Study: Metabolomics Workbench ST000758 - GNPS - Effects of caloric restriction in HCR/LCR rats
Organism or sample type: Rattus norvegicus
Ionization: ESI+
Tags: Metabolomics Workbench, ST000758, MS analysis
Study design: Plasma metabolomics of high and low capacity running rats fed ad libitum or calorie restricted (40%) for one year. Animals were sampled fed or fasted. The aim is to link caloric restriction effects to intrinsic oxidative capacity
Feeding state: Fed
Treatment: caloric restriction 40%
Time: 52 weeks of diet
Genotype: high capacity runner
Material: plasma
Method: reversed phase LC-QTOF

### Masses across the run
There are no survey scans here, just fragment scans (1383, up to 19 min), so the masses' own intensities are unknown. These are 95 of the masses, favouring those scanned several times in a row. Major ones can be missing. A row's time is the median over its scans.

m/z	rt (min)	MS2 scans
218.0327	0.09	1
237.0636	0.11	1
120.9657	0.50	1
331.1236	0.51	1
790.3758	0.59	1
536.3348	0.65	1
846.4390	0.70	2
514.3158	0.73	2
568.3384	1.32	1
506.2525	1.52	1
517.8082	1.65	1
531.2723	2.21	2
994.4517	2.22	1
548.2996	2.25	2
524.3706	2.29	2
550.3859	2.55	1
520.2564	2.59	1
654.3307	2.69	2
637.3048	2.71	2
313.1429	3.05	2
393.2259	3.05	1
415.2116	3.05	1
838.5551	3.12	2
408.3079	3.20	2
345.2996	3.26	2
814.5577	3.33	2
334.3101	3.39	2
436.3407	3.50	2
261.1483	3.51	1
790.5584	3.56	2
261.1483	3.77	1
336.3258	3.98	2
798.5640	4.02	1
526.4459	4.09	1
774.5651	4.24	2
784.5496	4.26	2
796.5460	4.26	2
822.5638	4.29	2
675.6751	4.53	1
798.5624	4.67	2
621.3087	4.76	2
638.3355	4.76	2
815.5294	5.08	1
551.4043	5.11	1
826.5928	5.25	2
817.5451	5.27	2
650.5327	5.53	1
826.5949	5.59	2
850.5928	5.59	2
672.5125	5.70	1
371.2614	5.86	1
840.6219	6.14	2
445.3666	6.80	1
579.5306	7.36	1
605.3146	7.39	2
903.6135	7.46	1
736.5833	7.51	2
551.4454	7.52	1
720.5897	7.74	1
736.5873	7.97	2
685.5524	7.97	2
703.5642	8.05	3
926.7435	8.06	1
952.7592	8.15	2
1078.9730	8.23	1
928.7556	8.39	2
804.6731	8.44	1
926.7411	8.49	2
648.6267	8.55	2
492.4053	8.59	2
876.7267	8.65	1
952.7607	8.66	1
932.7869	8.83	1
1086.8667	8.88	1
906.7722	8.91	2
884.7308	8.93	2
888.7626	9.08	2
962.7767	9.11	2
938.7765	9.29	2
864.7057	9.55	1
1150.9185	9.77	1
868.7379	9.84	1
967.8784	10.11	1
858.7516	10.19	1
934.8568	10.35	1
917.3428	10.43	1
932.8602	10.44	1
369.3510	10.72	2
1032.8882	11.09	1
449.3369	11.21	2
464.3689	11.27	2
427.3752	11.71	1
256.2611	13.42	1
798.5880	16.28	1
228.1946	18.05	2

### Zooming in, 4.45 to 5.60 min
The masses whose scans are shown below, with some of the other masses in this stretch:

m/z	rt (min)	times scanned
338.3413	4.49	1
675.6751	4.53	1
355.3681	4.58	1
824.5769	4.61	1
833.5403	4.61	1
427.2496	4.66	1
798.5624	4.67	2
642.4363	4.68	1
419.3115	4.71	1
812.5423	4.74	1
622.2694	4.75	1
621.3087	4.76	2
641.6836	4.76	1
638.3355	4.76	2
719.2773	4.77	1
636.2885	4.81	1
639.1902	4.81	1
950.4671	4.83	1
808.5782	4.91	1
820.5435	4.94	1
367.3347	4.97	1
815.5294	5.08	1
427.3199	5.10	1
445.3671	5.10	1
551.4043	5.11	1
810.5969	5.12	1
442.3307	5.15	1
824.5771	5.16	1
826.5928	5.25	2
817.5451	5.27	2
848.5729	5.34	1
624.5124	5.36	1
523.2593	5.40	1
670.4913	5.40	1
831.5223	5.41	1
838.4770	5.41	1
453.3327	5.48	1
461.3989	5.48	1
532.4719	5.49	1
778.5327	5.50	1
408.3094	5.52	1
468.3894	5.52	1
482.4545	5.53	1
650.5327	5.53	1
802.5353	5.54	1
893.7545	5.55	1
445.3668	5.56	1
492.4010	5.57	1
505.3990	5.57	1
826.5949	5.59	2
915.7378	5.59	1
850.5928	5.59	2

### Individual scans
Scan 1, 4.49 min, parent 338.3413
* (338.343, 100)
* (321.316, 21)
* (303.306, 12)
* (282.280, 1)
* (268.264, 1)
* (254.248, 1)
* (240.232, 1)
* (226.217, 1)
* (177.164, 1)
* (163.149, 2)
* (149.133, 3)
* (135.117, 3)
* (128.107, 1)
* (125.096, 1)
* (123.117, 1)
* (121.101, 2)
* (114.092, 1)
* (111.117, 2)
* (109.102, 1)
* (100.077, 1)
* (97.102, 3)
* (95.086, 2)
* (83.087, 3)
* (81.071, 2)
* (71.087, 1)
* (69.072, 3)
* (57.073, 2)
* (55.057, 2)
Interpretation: Composition C22H44NO+; not identified further. Confidence 1.00. Likely class: Fatty Acyls.
Peak assignments:
- m/z 81.071 C6H9+
- m/z 95.086 C7H11+
- m/z 97.102 C7H13+
- m/z 100.077 C5H10NO+
- m/z 109.102 C8H13+
- m/z 111.117 C8H15+
- m/z 114.092 C6H12NO+
- m/z 121.101 C9H13+
- m/z 123.117 C9H15+
- m/z 125.096 C8H13O+
- m/z 128.107 C7H14NO+
- m/z 135.117 C10H15+
- m/z 149.133 C11H17+
- m/z 163.149 C12H19+
- m/z 177.164 C13H21+
- m/z 226.217 C14H28NO+
- m/z 240.232 C15H30NO+ (C7H14 lost)
- m/z 254.248 C16H32NO+ (C6H12 lost)
- m/z 268.264 C17H34NO+ (C5H10 lost)
- m/z 282.280 C18H36NO+ (C4H8 lost)
- m/z 303.306 C22H39+ (H2O + NH3 lost)
- m/z 321.316 C22H41O+ (NH3 lost)
- m/z 338.343 C22H44NO+ (precursor)

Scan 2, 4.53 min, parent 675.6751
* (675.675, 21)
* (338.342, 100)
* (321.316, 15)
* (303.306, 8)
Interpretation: Composition C44H87N2O2+; not identified further. Confidence 0.98. Likely class: Fatty Acyls.
Peak assignments:
- m/z 303.306 C22H39+
- m/z 321.316 C22H41O+
- m/z 338.342 C22H44NO+
- m/z 675.675 C44H87N2O2+ (precursor)

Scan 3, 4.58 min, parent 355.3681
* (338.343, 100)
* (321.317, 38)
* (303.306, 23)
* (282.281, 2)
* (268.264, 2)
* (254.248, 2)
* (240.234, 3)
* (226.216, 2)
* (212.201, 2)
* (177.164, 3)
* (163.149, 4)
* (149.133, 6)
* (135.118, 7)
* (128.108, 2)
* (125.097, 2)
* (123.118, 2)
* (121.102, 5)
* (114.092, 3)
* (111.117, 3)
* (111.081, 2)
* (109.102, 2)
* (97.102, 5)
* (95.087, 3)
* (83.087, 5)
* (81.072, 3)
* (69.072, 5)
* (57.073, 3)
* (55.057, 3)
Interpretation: Tentative composition C22H47N2O+. Confidence 0.81.
Peak assignments:
- m/z 83.087 C6H11+
- m/z 97.102 C7H13+
- m/z 121.102 C9H13+
- m/z 135.118 C10H15+
- m/z 149.133 C11H17+
- m/z 338.343 C22H44NO+ (NH3 lost)

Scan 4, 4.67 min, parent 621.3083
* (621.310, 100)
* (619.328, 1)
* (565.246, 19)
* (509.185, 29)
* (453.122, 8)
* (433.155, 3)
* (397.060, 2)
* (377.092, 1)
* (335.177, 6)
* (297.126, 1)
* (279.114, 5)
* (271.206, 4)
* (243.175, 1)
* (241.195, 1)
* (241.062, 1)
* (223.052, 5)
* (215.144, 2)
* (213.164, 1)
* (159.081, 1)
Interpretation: Likely formula C33H50O7P2 ([M+H]+, ion C33H51O7P2+). Confidence 0.94. Likely class: Benzene and substituted derivatives.
Peak assignments:
- m/z 215.144 C15H19O+
- m/z 223.052 C11H12O3P+
- m/z 271.206 C19H27O+
- m/z 397.060 C17H19O7P2+
- m/z 433.155 C19H31O7P2+
- m/z 453.122 C21H27O7P2+
- m/z 509.185 C25H35O7P2+
- m/z 565.246 C29H43O7P2+ (C4H8 lost)
- m/z 621.310 C33H51O7P2+ (precursor)

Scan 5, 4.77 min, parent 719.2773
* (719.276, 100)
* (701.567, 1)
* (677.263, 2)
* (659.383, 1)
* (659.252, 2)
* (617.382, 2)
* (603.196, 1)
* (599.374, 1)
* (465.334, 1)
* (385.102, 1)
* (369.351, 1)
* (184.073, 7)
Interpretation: Formula candidates: C32H47O18+, score 0.18.

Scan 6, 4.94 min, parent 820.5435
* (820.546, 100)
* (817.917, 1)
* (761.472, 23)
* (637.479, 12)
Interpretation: Likely formula C44H80NO9P ([M+Na]+, ion C44H80NNaO9P+). Confidence 0.92. Likely class: Glycerophospholipids.
Peak assignments:
- m/z 761.472 C41H71NaO9P+ (C3H9N lost)
- m/z 820.546 C44H80NNaO9P+ (precursor)

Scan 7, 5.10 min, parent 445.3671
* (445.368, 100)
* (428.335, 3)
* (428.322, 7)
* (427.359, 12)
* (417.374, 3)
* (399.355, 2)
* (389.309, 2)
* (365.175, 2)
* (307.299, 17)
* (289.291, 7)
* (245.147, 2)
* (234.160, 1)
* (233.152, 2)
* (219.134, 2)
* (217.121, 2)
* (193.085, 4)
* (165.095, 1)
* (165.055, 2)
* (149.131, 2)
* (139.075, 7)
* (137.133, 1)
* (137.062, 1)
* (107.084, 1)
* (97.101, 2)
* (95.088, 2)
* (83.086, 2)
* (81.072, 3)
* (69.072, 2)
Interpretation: Composition C29H49O3+; not identified further. Confidence 0.91.
Peak assignments:
- m/z 83.086 C6H11+
- m/z 97.101 C7H13+
- m/z 137.133 C10H17+
- m/z 139.075 C8H11O2+
- m/z 165.055 C9H9O3+
- m/z 193.085 C11H13O3+
- m/z 289.291 C21H37+
- m/z 307.299 C21H39O+
- m/z 389.309 C25H41O3+ (C4H8 lost)
- m/z 417.374 C28H49O2+ (CO lost)
- m/z 427.359 C29H47O2+ (H2O lost)
- m/z 445.368 C29H49O3+ (precursor)

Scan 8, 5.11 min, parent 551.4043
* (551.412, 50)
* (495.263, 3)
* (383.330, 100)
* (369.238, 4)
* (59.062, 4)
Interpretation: Formula candidates: C31H55N2O6+, score 0.13.

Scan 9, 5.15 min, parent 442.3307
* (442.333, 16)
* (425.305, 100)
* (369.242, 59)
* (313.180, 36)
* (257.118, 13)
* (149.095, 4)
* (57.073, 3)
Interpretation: Composition C28H44NO3+; not identified further. Confidence 0.98.
Peak assignments:
- m/z 257.118 C16H17O3+
- m/z 313.180 C20H25O3+
- m/z 369.242 C24H33O3+ (C4H11N lost)
- m/z 425.305 C28H41O3+ (NH3 lost)
- m/z 442.333 C28H44NO3+ (precursor)

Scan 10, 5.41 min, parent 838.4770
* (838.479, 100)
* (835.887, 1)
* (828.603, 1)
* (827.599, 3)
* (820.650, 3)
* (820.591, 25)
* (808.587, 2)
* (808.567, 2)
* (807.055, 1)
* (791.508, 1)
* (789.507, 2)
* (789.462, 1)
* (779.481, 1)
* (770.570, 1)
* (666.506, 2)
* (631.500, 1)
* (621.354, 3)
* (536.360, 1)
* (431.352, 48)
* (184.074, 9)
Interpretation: Tentative composition C48H69KN3O7+. Another ion of the same compound would help confirm this. Confidence 0.67.

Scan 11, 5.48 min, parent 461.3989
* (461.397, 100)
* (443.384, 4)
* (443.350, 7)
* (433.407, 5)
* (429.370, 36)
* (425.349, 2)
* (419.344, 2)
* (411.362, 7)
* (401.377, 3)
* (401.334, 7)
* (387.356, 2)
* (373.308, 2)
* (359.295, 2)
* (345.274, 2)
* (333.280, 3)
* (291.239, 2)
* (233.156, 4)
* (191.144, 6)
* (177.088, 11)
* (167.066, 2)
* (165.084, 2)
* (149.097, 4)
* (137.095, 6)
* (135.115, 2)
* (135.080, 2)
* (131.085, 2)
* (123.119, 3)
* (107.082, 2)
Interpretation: Tentative composition C30H53O3+. A better scan would help confirm this.

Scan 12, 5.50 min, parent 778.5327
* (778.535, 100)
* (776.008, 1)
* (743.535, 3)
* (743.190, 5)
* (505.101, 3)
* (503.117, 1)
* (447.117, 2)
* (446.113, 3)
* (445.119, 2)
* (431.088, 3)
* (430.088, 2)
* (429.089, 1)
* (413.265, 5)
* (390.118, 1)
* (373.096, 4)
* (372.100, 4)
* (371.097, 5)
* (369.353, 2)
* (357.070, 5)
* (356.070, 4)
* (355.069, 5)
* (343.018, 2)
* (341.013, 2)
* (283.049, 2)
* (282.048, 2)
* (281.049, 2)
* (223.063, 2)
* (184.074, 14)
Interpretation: [M+H]+ of PC 36:6, C44H76NO8P (rule-based lipid annotation).
Peak assignments:
- m/z 184.074 C5H15NO4P+
- m/z 223.063 C14H9NO2+•
- m/z 283.049 C15H9NO5+•
- m/z 369.353 C27H45+
- m/z 372.100 C19H19NO5P+
- m/z 413.265 C19H42O7P+
- m/z 778.535 C44H77NO8P+ (precursor)

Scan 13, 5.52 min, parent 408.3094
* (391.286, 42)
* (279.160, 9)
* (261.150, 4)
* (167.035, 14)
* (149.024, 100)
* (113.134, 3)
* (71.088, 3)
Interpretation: Likely formula C24H38O4 ([M+NH4]+, ion C24H42NO4+). Confidence 0.87. Likely class: Benzene and substituted derivatives.
Peak assignments:
- m/z 149.024 C8H5O3+
- m/z 167.035 C8H7O4+
- m/z 279.160 C16H23O4+
- m/z 391.286 C24H39O4+ (NH3 lost)

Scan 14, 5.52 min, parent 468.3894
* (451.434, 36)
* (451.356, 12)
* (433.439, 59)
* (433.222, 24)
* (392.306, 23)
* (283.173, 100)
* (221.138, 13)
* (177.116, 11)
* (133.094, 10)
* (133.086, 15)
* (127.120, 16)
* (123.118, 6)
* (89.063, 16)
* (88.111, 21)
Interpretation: Low-mass fragments fit 123.118 C9H15+, 88.111 C5H14N+.

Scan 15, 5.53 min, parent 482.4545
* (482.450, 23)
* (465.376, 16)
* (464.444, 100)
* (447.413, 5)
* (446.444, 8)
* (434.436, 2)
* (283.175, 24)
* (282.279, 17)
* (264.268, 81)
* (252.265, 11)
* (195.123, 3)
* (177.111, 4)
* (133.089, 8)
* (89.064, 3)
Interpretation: ceramide; Cer 18:1;O2/12:0; C30H59NO3; [M+H]+.
Peak assignments:
- m/z 264.268 C18H34N+
- m/z 282.279 C18H36NO+

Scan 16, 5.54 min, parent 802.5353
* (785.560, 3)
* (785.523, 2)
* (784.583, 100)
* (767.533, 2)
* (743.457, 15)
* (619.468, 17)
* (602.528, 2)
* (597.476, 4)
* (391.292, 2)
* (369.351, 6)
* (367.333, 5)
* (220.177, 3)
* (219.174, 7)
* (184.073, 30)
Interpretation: Tentative composition C44H78NNaO8P+. Another ion of the same compound would help confirm this.

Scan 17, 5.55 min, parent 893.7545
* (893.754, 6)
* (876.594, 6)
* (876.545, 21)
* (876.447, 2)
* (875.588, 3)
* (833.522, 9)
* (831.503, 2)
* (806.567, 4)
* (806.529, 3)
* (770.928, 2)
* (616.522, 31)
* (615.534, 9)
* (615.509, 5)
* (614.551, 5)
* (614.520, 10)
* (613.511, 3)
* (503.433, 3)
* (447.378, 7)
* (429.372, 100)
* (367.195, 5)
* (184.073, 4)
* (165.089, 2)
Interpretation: Tentative composition C58H101O6+. Confidence 0.67.
Peak assignments:
- m/z 429.372 C29H49O2+
- m/z 615.534 C40H71O4+
- m/z 616.522 C43H68O2+•
- m/z 893.754 C58H101O6+ (precursor)

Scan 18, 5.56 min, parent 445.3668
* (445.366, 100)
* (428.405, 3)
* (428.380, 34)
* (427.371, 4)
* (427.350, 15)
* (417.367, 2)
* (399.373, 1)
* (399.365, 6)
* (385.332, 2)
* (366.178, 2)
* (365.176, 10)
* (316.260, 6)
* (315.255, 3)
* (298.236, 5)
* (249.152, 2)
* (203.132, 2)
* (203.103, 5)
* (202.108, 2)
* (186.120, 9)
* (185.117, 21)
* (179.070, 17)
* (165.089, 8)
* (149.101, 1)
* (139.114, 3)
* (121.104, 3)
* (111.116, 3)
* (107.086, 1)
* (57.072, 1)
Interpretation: Composition C29H49O3+; not identified further. A better scan would help confirm this.

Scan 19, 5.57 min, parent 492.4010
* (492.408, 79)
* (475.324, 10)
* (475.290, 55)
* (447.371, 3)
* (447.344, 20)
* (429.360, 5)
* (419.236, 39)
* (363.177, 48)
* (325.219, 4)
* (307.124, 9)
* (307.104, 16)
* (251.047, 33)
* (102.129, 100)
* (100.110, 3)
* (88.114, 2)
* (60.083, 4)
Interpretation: Precursor loses C2H7N to 447.344. Low-mass fragments fit 102.129 C6H16N+.

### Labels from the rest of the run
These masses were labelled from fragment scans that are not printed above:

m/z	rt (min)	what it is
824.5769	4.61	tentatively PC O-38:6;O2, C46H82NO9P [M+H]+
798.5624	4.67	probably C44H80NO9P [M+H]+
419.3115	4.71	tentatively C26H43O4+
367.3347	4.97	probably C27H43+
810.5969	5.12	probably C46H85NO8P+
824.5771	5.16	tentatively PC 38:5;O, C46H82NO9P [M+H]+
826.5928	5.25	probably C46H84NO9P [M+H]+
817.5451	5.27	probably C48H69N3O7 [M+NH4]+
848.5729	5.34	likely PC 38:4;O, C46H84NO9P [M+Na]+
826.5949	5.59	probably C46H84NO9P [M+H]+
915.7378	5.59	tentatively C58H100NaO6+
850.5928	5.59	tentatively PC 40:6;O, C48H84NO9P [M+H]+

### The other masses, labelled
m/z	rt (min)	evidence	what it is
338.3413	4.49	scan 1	C22H44NO+
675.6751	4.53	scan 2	C44H87N2O2+
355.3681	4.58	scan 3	tentatively C22H47N2O+
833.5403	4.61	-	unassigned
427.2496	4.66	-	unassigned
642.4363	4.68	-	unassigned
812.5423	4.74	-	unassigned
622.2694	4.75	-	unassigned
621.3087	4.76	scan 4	probably C33H50O7P2 [M+H]+
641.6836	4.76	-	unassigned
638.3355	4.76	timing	probably [M+NH4]+ of the molecule that gives 621.3087 (C33H50O7P2)
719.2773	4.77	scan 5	unassigned
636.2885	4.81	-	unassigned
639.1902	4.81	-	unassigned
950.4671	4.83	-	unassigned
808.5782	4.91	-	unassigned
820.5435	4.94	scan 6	probably C44H80NO9P [M+Na]+
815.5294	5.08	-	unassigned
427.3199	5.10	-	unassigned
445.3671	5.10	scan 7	C29H49O3+
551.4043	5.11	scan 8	unassigned
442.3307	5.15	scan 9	C28H44NO3+
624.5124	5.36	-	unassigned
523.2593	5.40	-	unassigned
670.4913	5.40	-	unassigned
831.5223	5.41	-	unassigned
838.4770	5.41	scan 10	tentatively C48H69KN3O7+
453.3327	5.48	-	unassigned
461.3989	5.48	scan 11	tentatively C30H53O3+
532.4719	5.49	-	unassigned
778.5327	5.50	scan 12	PC 36:6, C44H76NO8P [M+H]+
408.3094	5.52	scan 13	probably C24H38O4 [M+NH4]+
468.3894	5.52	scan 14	unassigned
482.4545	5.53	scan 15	Cer 18:1;O2/12:0, C30H59NO3 [M+H]+
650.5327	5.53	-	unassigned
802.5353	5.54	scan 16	tentatively C44H78NNaO8P+
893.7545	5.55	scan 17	tentatively C58H101O6+
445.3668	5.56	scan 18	probably C29H49O3+
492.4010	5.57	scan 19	unassigned
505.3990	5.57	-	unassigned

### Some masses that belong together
- At 4.76 min, 2 masses probably come from one molecule, C33H50O7P2: 621.3087 [M+H]+ and 638.3355 [M+NH4]+.